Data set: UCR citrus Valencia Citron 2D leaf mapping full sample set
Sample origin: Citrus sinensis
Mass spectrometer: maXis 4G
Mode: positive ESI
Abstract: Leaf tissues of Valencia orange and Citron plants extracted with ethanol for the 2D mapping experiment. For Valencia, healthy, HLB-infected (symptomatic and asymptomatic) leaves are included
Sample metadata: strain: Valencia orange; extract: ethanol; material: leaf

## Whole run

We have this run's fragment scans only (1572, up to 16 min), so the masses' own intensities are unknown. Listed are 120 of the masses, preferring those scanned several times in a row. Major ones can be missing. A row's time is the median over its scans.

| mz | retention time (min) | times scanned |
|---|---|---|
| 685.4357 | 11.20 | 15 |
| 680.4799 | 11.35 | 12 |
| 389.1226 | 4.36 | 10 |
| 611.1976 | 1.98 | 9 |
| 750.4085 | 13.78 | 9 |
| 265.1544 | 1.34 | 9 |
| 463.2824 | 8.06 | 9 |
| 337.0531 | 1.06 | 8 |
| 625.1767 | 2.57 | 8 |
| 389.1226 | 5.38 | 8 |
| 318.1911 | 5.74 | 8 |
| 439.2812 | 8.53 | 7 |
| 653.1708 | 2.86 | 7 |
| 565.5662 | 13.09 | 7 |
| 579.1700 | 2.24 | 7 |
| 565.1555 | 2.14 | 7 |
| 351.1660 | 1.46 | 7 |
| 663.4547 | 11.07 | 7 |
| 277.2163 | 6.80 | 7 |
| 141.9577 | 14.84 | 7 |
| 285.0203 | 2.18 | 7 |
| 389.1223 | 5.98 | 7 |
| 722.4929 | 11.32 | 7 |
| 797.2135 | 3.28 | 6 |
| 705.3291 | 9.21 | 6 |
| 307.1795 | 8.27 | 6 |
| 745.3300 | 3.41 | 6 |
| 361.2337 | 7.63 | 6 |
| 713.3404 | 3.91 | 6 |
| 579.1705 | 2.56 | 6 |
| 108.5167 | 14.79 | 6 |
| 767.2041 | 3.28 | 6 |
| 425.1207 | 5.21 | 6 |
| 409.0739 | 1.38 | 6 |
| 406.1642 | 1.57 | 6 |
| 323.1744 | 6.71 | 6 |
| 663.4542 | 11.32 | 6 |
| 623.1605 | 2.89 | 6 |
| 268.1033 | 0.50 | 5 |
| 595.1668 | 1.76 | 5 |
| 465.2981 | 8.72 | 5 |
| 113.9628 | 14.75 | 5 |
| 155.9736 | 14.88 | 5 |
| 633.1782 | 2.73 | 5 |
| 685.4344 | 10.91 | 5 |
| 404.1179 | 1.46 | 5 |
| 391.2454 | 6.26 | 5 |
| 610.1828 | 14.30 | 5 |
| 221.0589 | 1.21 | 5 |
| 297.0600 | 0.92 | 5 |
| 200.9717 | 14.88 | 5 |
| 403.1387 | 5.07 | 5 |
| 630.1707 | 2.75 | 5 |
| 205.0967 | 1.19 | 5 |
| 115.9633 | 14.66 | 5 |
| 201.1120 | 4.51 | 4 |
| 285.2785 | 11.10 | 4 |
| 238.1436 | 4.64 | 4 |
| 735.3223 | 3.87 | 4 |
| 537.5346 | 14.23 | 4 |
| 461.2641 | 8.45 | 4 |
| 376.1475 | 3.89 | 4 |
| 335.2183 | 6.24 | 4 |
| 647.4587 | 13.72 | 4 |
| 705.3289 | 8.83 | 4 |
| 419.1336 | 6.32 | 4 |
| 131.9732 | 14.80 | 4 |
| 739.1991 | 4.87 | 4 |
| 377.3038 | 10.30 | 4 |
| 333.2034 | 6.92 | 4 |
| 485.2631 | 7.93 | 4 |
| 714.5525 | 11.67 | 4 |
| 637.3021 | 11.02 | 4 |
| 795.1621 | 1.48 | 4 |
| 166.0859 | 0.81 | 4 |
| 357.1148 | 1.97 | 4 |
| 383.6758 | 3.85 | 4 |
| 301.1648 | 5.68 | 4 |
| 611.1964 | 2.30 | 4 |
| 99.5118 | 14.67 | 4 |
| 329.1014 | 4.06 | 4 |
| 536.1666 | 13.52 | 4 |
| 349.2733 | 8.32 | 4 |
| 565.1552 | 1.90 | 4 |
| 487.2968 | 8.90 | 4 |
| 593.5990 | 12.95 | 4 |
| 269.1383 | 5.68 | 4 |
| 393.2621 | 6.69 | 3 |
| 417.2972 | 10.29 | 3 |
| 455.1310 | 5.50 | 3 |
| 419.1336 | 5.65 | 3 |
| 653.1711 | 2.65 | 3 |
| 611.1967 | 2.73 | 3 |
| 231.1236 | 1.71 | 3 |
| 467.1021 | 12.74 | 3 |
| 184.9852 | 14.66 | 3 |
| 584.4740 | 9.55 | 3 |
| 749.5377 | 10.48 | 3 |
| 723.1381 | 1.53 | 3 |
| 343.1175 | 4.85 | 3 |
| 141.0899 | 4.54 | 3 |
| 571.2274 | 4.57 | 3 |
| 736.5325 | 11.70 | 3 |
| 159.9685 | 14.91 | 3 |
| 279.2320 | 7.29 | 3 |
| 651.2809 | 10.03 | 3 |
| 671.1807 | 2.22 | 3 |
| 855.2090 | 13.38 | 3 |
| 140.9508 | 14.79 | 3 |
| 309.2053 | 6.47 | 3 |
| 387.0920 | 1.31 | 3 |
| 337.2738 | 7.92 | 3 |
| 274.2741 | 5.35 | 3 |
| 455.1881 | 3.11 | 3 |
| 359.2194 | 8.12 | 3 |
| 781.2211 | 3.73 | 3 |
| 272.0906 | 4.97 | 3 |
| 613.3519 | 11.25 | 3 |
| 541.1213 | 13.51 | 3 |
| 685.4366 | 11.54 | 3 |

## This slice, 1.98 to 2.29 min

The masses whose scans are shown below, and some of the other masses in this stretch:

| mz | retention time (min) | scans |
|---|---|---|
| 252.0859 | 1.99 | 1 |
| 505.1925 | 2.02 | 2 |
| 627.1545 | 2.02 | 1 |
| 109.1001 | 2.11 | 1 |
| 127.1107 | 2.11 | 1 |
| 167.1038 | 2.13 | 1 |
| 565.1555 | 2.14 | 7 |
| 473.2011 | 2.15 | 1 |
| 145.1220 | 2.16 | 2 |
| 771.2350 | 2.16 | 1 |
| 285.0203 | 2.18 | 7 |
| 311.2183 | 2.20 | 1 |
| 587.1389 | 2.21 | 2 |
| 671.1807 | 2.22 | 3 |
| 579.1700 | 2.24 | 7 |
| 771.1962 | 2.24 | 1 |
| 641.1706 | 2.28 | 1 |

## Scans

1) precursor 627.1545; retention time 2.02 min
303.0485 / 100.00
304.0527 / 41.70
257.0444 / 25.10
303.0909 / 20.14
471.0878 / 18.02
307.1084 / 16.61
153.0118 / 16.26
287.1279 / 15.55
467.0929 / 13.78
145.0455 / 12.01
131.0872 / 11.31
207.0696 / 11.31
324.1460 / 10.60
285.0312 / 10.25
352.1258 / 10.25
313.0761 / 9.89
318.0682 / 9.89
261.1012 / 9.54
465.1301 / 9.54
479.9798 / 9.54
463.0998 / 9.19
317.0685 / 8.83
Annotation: The ion is C27H31O17+. Estimated probability 0.98. Class: Flavonoids.
Assigned peaks: 257.0444 C14H9O5+; 287.1279 C17H19O4+; 303.0485 C15H11O7+; 303.0909 C9H19O11+; 307.1084 C23H15O+; 313.0761 C10H17O11+; 317.0685 C9H17O12+; 463.0998 C25H19O9+; 467.0929 C24H19O10+

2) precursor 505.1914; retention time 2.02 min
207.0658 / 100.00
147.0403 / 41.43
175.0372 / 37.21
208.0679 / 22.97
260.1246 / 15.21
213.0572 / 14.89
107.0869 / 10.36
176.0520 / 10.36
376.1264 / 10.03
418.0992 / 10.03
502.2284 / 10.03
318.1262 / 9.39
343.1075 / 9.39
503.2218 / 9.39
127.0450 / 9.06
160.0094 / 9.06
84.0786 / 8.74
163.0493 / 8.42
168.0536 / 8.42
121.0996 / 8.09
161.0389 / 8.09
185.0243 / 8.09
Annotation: No annotation.

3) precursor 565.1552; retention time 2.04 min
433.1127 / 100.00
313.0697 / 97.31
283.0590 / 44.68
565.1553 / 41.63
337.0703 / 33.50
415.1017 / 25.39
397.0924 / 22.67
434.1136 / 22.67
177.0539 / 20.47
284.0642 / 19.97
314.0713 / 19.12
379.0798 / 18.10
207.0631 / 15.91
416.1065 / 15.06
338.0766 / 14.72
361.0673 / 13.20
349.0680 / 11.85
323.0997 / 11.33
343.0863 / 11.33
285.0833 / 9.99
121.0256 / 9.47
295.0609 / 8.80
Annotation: Likely formula C26H28O14 ([M+H]+, ion C26H29O14+). Estimated probability 0.95.
Assigned peaks: 177.0539 C10H9O3+; 207.0631 C11H11O4+; 283.0590 C16H11O5+; 295.0609 C17H11O5+; 313.0697 C17H13O6+; 337.0703 C19H13O6+; 343.0863 C11H19O12+; 397.0924 C21H17O8+; 415.1017 C21H19O9+; 433.1127 C21H21O10+; 565.1553 C26H29O14+ (precursor)
Ranked candidates for C26H28O14 [M+H]+: 0.10 Isovitexin 2''-O-arabinoside, O=c1cc(-c2ccc(O)cc2)oc2cc(O)c(C3OC(CO)C(O)C(O)C3OC3OCC(O)C(O)C3O)c(O)c12; 0.06 O=c1cc(-c2ccc(O)cc2)oc2c(C3OC(CO)C(O)C(O)C3OC3OCC(O)C(O)C3O)c(O)cc(O)c12; 0.04 O=c1cc(-c2ccc(O)cc2)oc2c(C3OC(CO)C(O)C(O)C3OC3OC(CO)C(O)C3O)c(O)cc(O)c12; 0.80 not listed

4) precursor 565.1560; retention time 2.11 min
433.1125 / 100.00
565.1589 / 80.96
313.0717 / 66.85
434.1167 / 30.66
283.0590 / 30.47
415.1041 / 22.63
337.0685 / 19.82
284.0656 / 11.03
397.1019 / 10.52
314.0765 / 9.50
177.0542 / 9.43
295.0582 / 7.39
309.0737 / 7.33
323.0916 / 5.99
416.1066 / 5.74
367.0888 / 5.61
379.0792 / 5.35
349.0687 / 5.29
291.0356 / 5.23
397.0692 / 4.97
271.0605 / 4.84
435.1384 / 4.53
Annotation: C26H28O14, [M+H]+: O=c1c(-c2ccc(O)cc2)coc2c(C3OC(CO)C(O)C(OC4OCC(O)C(O)C4O)C3O)c(O)cc(O)c12 or an isomer (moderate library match). The isomer Isovitexin 2''-O-arabinoside (O=c1cc(-c2ccc(O)cc2)oc2cc(O)c(C3OC(CO)C(O)C(O)C3OC3OCC(O)C(O)C3O)c(O)c12) fits about as well. Compound class: Phenylpropanoids and polyketides / Isoflavonoids.
Assigned peaks: 271.0605 C15H11O5+; 283.0590 C16H11O5+; 295.0582 C17H11O5+; 309.0737 C18H13O5+; 313.0717 C17H13O6+; 323.0916 C19H15O5+; 337.0685 C19H13O6+; 433.1125 C21H21O10+; 565.1589 C26H29O14+ (precursor)

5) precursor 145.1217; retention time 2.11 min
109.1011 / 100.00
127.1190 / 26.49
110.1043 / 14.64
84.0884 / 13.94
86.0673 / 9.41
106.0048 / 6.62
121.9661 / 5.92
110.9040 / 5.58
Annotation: Likely formula C8H16O2 ([M+H]+, ion C8H17O2+). This scan alone may not settle the call. Estimated probability 0.84.
Assigned peaks: 109.1011 C8H13+ (2 H2O lost)
Ranked candidates for C8H16O2 [M+H]+: 0.10 2,2,3-trimethyloxan-4-ol, CC1C(O)CCOC1(C)C; 0.06 3-methylideneheptane-2,6-diol, C=C(CCC(C)O)C(C)O; 0.84 not listed

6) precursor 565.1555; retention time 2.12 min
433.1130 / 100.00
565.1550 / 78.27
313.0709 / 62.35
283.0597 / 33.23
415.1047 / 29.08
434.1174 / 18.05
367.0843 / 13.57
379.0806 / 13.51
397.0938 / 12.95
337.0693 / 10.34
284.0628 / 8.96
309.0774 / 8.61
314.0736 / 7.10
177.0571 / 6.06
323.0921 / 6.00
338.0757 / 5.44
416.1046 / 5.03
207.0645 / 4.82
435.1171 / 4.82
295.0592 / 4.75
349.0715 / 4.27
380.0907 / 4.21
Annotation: Likely formula C26H28O14 ([M+H]+, ion C26H29O14+). Estimated probability 0.98. Class: Flavonoids.
Assigned peaks: 207.0645 C11H11O4+; 283.0597 C16H11O5+; 295.0592 C17H11O5+; 309.0774 C18H13O5+; 313.0709 C17H13O6+; 323.0921 C19H15O5+; 337.0693 C19H13O6+; 367.0843 C13H19O12+; 433.1130 C21H21O10+; 565.1550 C26H29O14+ (precursor)
Ranked candidates for C26H28O14 [M+H]+: 0.10 Isovitexin 2''-O-arabinoside, O=c1cc(-c2ccc(O)cc2)oc2cc(O)c(C3OC(CO)C(O)C(O)C3OC3OCC(O)C(O)C3O)c(O)c12; 0.06 O=c1cc(-c2ccc(O)cc2)oc2c(C3OC(CO)C(O)C(O)C3OC3OCC(O)C(O)C3O)c(O)cc(O)c12; 0.04 O=c1cc(-c2ccc(O)cc2)oc2c(C3OC(CO)C(O)C(O)C3OC3OC(CO)C(O)C3O)c(O)cc(O)c12; 0.80 not listed

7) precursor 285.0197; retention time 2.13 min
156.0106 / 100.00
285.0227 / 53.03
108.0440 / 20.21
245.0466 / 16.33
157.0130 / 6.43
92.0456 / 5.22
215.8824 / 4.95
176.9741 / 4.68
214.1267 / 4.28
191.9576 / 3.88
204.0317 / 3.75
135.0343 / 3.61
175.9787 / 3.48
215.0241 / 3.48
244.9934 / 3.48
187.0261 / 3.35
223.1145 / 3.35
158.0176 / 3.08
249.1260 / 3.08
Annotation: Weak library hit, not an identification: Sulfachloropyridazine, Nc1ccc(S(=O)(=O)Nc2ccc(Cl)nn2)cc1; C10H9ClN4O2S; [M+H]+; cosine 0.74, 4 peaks.

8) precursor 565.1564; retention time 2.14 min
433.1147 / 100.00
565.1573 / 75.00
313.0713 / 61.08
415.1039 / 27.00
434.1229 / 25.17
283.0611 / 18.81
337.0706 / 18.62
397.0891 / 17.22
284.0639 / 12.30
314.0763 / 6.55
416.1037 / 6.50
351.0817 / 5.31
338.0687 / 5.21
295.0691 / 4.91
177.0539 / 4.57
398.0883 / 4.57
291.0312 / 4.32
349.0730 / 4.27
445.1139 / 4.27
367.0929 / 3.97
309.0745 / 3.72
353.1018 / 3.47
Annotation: Likely formula C26H28O14 ([M+H]+, ion C26H29O14+). Estimated probability 0.98. Class: Flavonoids.
Assigned peaks: 177.0539 C10H9O3+; 283.0611 C16H11O5+; 313.0713 C17H13O6+; 337.0706 C19H13O6+; 349.0730 C13H17O11+; 397.0891 C21H17O8+; 433.1147 C21H21O10+; 445.1139 C22H21O10+; 565.1573 C26H29O14+ (precursor)
Ranked candidates for C26H28O14 [M+H]+: 0.10 Isovitexin 2''-O-arabinoside, O=c1cc(-c2ccc(O)cc2)oc2cc(O)c(C3OC(CO)C(O)C(O)C3OC3OCC(O)C(O)C3O)c(O)c12; 0.06 O=c1cc(-c2ccc(O)cc2)oc2c(C3OC(CO)C(O)C(O)C3OC3OCC(O)C(O)C3O)c(O)cc(O)c12; 0.04 O=c1cc(-c2ccc(O)cc2)oc2c(C3OC(CO)C(O)C(O)C3OC3OC(CO)C(O)C3O)c(O)cc(O)c12; 0.80 not listed

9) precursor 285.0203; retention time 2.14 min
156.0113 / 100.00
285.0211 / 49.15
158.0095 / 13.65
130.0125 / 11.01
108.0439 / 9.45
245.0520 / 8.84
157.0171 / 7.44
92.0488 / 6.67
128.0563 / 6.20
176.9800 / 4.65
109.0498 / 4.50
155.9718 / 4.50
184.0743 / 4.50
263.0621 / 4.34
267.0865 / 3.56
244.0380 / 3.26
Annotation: [M+H]+ of C10H9ClN4O2S; best candidate, uncertain: Sulfachloropyridazine, Nc1ccc(S(=O)(=O)Nc2ccc(Cl)nn2)cc1. Estimated probability 0.55. Class: Benzene and substituted derivatives.
Assigned peaks: 92.0488 C6H6N+; 108.0439 C6H6NO+; 156.0113 C6H6NO2S+; 285.0211 C10H10ClN4O2S+ (precursor)
Ranked candidates for C10H9ClN4O2S [M+H]+: 0.55 Sulfachloropyridazine, Nc1ccc(S(=O)(=O)Nc2ccc(Cl)nn2)cc1; 0.19 Sulfaclozine, Nc1ccc(S(=O)(=O)Nc2cncc(Cl)n2)cc1; 0.26 not listed

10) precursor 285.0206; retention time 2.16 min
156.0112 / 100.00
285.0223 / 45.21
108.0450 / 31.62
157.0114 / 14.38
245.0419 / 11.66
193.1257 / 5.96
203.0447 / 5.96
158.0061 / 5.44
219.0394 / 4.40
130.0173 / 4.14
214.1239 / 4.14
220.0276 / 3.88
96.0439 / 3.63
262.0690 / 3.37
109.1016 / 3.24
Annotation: Likely Sulfachloropyridazine, Nc1ccc(S(=O)(=O)Nc2ccc(Cl)nn2)cc1 (C10H9ClN4O2S, [M+H]+). Estimated probability 0.86. Class: Benzene and substituted derivatives.
Assigned peaks: 108.0450 C6H6NO+; 130.0173 C4H5ClN3+ from *Nc1ccc(Cl)nn1; 156.0112 C6H6NO2S+ from *S(=O)(=O)c1ccc(N)cc1; 285.0223 C10H10ClN4O2S+ (precursor)
Ranked candidates for C10H9ClN4O2S [M+H]+: 0.86 Sulfachloropyridazine, Nc1ccc(S(=O)(=O)Nc2ccc(Cl)nn2)cc1; 0.04 Sulfaclozine, Nc1ccc(S(=O)(=O)Nc2cncc(Cl)n2)cc1; 0.10 not listed

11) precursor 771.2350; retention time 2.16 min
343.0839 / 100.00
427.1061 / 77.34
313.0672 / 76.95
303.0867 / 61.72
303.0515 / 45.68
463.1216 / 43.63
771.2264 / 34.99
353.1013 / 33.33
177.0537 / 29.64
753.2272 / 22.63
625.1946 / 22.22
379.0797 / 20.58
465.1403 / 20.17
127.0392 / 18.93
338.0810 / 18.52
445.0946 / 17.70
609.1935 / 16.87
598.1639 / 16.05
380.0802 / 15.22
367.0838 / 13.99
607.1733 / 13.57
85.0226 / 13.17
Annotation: Likely formula C34H42O20 ([M+H]+, ion C34H43O20+). Estimated probability 0.98.
Assigned peaks: 127.0392 C6H7O3+; 177.0537 C10H9O3+; 303.0515 C15H11O7+; 303.0867 C16H15O6+; 313.0672 C17H13O6+; 343.0839 C11H19O12+; 353.1013 C20H17O6+; 367.0838 C13H19O12+; 379.0797 C21H15O7+; 427.1061 C15H23O14+; 445.0946 C18H21O13+; 463.1216 C22H23O11+; 607.1733 C21H35O20+; 609.1935 C32H33O12+; 753.2272 C34H41O19+ (H2O lost); 771.2264 C34H43O20+ (precursor)

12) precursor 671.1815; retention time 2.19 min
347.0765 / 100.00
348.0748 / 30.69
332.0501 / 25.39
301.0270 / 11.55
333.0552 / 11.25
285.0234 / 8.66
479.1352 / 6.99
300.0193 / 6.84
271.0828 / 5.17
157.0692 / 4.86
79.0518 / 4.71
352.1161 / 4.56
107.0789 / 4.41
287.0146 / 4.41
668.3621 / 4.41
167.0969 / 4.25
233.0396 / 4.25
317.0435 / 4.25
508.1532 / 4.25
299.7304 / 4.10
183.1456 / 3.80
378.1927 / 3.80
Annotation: Likely formula C29H34O18 ([M+H]+, ion C29H35O18+). Estimated probability 0.98. Class: Flavonoids.
Assigned peaks: 271.0828 C12H15O7+; 285.0234 C11H9O9+; 347.0765 C17H15O8+

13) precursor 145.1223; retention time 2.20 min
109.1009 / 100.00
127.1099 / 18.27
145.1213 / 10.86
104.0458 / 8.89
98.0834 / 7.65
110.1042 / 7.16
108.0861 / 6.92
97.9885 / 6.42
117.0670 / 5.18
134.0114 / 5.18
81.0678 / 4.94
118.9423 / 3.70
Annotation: Likely formula C8H16O2 ([M+H]+, ion C8H17O2+). Estimated probability 0.91.
Assigned peaks: 109.1009 C8H13+ (2 H2O lost); 145.1213 C8H17O2+ (precursor)
Ranked candidates for C8H16O2 [M+H]+: 0.13 2,2,3-trimethyloxan-4-ol, CC1C(O)CCOC1(C)C; 0.08 3-methylideneheptane-2,6-diol, C=C(CCC(C)O)C(C)O; 0.79 not listed

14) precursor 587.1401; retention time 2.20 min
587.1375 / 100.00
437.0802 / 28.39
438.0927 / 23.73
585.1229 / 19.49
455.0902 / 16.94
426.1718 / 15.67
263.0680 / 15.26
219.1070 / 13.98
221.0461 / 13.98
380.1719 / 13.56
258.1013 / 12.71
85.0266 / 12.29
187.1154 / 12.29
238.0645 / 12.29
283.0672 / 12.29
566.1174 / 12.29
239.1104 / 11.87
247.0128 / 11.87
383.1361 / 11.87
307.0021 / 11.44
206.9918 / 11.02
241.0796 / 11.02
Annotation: Appears at about the same time as scan 4, and the two masses fit one molecule, C26H28O14, as [M+H]+ there and [M+Na]+ here. That would make the ion C26H28NaO14+.
Assigned peaks: 85.0266 C2H6NaO2+; 239.1104 C9H19O7+; 283.0672 C9H15O10+; 437.0802 C21H18NaO9+; 455.0902 C21H20NaO10+; 587.1375 C26H28NaO14+ (precursor)
Ranked candidates for C26H28O14 [M+Na]+: 0.10 O=c1cc(-c2ccc(O)cc2)oc2c(C3OC(CO)C(O)C(O)C3OC3OC(CO)C(O)C3O)c(O)cc(O)c12; 0.03 O=c1cc(-c2ccc(O)cc2)oc2c(C3OC(CO)C(O)C(O)C3OC3OCC(O)C(O)C3O)c(O)cc(O)c12; 0.87 not listed

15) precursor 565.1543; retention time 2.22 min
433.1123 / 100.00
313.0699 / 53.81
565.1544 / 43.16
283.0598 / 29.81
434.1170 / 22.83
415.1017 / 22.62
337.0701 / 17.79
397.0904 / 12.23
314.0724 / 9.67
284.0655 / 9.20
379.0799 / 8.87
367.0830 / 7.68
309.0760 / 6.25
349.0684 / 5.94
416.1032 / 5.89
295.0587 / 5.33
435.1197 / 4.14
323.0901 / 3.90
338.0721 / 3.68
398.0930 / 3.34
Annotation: Likely formula C26H28O14 ([M+H]+, ion C26H29O14+). Estimated probability 1.00. Class: Flavonoids.
Assigned peaks: 283.0598 C16H11O5+; 295.0587 C17H11O5+; 309.0760 C18H13O5+; 313.0699 C17H13O6+; 337.0701 C19H13O6+; 397.0904 C21H17O8+; 415.1017 C21H19O9+; 433.1123 C21H21O10+; 565.1544 C26H29O14+ (precursor)
Ranked candidates for C26H28O14 [M+H]+: 0.10 Isovitexin 2''-O-arabinoside, O=c1cc(-c2ccc(O)cc2)oc2cc(O)c(C3OC(CO)C(O)C(O)C3OC3OCC(O)C(O)C3O)c(O)c12; 0.06 O=c1cc(-c2ccc(O)cc2)oc2c(C3OC(CO)C(O)C(O)C3OC3OCC(O)C(O)C3O)c(O)cc(O)c12; 0.04 O=c1cc(-c2ccc(O)cc2)oc2c(C3OC(CO)C(O)C(O)C3OC3OC(CO)C(O)C3O)c(O)cc(O)c12; 0.80 not listed

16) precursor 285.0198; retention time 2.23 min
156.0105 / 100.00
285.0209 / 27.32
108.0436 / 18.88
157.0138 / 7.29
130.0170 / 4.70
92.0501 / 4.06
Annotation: [M+H]+ of C10H9ClN4O2S: Sulfachloropyridazine, Nc1ccc(S(=O)(=O)Nc2ccc(Cl)nn2)cc1. Estimated probability 0.91. Class: Benzene and substituted derivatives.
Assigned peaks: 92.0501 C6H6N+ from *c1ccc(N)cc1; 108.0436 C6H6NO+; 130.0170 C4H5ClN3+ from *Nc1ccc(Cl)nn1; 156.0105 C6H6NO2S+ from *S(=O)(=O)c1ccc(N)cc1; 285.0209 C10H10ClN4O2S+ (precursor)
Ranked candidates for C10H9ClN4O2S [M+H]+: 0.91 Sulfachloropyridazine, Nc1ccc(S(=O)(=O)Nc2ccc(Cl)nn2)cc1; 0.04 Sulfaclozine, Nc1ccc(S(=O)(=O)Nc2cncc(Cl)n2)cc1; 0.05 not listed

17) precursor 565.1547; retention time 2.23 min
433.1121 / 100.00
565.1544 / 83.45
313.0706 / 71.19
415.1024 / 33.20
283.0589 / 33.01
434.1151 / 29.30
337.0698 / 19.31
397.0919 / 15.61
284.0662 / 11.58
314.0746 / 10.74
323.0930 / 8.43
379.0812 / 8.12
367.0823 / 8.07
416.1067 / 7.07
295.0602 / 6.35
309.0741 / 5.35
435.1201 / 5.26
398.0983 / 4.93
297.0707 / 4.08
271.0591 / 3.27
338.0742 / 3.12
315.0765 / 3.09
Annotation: Likely formula C26H28O14 ([M+H]+, ion C26H29O14+). Estimated probability 1.00. Class: Flavonoids.
Assigned peaks: 283.0589 C16H11O5+; 295.0602 C17H11O5+; 309.0741 C18H13O5+; 313.0706 C17H13O6+; 323.0930 C19H15O5+; 337.0698 C19H13O6+; 367.0823 C20H15O7+; 397.0919 C21H17O8+; 415.1024 C21H19O9+; 433.1121 C21H21O10+; 565.1544 C26H29O14+ (precursor)
Ranked candidates for C26H28O14 [M+H]+: 0.10 Isovitexin 2''-O-arabinoside, O=c1cc(-c2ccc(O)cc2)oc2cc(O)c(C3OC(CO)C(O)C(O)C3OC3OCC(O)C(O)C3O)c(O)c12; 0.06 O=c1cc(-c2ccc(O)cc2)oc2c(C3OC(CO)C(O)C(O)C3OC3OCC(O)C(O)C3O)c(O)cc(O)c12; 0.04 O=c1cc(-c2ccc(O)cc2)oc2c(C3OC(CO)C(O)C(O)C3OC3OC(CO)C(O)C3O)c(O)cc(O)c12; 0.80 not listed

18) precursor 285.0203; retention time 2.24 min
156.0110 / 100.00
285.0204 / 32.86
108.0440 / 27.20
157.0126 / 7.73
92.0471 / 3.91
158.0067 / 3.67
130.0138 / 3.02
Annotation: [M+H]+ of C10H9ClN4O2S: Sulfachloropyridazine, Nc1ccc(S(=O)(=O)Nc2ccc(Cl)nn2)cc1. Estimated probability 0.91. Class: Benzene and substituted derivatives.
Assigned peaks: 108.0440 C6H6NO+; 156.0110 C6H6NO2S+ from *S(=O)(=O)c1ccc(N)cc1; 285.0204 C10H10ClN4O2S+ (precursor)
Ranked candidates for C10H9ClN4O2S [M+H]+: 0.91 Sulfachloropyridazine, Nc1ccc(S(=O)(=O)Nc2ccc(Cl)nn2)cc1; 0.04 Sulfaclozine, Nc1ccc(S(=O)(=O)Nc2cncc(Cl)n2)cc1; 0.05 not listed

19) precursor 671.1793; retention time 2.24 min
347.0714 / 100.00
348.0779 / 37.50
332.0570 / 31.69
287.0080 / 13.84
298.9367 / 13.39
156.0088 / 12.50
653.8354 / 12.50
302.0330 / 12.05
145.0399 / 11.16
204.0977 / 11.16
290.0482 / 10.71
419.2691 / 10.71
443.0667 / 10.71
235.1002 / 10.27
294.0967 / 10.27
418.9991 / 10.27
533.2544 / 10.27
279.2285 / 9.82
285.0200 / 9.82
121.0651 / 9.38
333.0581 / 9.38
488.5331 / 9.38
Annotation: [M+H]+ of C29H34O18; a weak lead is Limocitrin 3-O-sophoroside, COc1cc(-c2oc3c(OC)c(O)cc(O)c3c(=O)c2OC2OC(CO)C(O)C(O)C2OC2OC(CO)C(O)C(O)C2O)ccc1O or something close to it. Estimated probability 0.58. Class: Flavonoids.
Assigned peaks: 121.0651 C8H9O+; 443.0667 C14H19O16+

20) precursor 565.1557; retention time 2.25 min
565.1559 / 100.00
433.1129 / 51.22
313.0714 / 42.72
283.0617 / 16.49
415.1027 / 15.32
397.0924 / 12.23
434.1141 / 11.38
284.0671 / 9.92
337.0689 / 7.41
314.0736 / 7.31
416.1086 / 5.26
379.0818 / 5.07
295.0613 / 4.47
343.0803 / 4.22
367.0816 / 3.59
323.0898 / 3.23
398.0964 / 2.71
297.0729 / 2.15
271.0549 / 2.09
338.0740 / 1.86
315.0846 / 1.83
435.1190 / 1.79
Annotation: Likely formula C26H28O14 ([M+H]+, ion C26H29O14+). Estimated probability 0.99. Class: Flavonoids.
Assigned peaks: 283.0617 C16H11O5+; 295.0613 C17H11O5+; 297.0729 C17H13O5+; 313.0714 C17H13O6+; 323.0898 C19H15O5+; 337.0689 C19H13O6+; 343.0803 C18H15O7+; 367.0816 C20H15O7+; 397.0924 C21H17O8+; 415.1027 C21H19O9+; 433.1129 C21H21O10+; 565.1559 C26H29O14+ (precursor)
Ranked candidates for C26H28O14 [M+H]+: 0.10 Isovitexin 2''-O-arabinoside, O=c1cc(-c2ccc(O)cc2)oc2cc(O)c(C3OC(CO)C(O)C(O)C3OC3OCC(O)C(O)C3O)c(O)c12; 0.06 O=c1cc(-c2ccc(O)cc2)oc2c(C3OC(CO)C(O)C(O)C3OC3OCC(O)C(O)C3O)c(O)cc(O)c12; 0.04 O=c1cc(-c2ccc(O)cc2)oc2c(C3OC(CO)C(O)C(O)C3OC3OC(CO)C(O)C3O)c(O)cc(O)c12; 0.80 not listed

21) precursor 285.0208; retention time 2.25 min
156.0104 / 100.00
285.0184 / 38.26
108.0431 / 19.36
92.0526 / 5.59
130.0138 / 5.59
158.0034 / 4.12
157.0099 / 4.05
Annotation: [M+H]+ of C10H9ClN4O2S: Sulfachloropyridazine, Nc1ccc(S(=O)(=O)Nc2ccc(Cl)nn2)cc1. Estimated probability 0.90. Class: Benzene and substituted derivatives.
Assigned peaks: 108.0431 C6H6NO+; 156.0104 C6H6NO2S+ from *S(=O)(=O)c1ccc(N)cc1; 285.0184 C10H10ClN4O2S+ (precursor)
Ranked candidates for C10H9ClN4O2S [M+H]+: 0.90 Sulfachloropyridazine, Nc1ccc(S(=O)(=O)Nc2ccc(Cl)nn2)cc1; 0.04 Sulfaclozine, Nc1ccc(S(=O)(=O)Nc2cncc(Cl)n2)cc1; 0.06 not listed

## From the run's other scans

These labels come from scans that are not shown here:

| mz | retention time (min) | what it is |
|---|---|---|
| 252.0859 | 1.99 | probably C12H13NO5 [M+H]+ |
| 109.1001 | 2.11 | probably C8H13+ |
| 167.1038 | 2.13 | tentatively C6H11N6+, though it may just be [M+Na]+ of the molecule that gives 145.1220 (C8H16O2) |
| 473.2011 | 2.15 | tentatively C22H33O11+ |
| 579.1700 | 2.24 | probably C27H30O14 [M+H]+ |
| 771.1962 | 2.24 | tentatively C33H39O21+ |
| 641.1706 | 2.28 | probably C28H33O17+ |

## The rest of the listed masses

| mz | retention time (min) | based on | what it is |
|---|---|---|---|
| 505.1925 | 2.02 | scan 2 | no label |
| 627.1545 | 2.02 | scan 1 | C27H31O17+ |
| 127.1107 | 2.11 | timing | probably [M+H-H2O]+ of the molecule that gives 145.1220 (C8H16O2) |
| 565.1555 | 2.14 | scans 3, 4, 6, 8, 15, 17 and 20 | tentatively O=c1c(-c2ccc(O)cc2)coc2c(C3OC(CO)C(O)C(OC4OCC(O)C(O)C4O)C3O)c(O)cc(O)c12 or an isomer, C26H28O14 [M+H]+ |
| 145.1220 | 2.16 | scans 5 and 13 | probably C8H16O2 [M+H]+ |
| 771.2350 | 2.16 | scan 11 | probably C34H42O20 [M+H]+ |
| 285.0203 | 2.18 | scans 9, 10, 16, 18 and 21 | likely Sulfachloropyridazine, C10H9ClN4O2S [M+H]+, often an added standard |
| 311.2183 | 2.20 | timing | probably [2M+Na]+ of the molecule that gives 145.1220 (C8H16O2) |
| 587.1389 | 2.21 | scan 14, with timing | probably [M+Na]+ of the molecule that gives 565.1555 (C26H28O14) |
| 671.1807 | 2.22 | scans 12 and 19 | tentatively Limocitrin 3-O-sophoroside or an isomer, C29H34O18 [M+H]+ |

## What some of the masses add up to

- At 2.14 min, 2 masses probably come from one molecule, tentatively O=c1c(-c2ccc(O)cc2)coc2c(C3OC(CO)C(O)C(OC4OCC(O)C(O)C4O)C3O)c(O)cc(O)c12 or an isomer (C26H28O14): 565.1555 [M+H]+ and 587.1389 [M+Na]+.
- At 2.16 min, 3 masses probably come from one molecule, C8H16O2: 145.1220 [M+H]+, 127.1107 [M+H-H2O]+ and 311.2183 [2M+Na]+.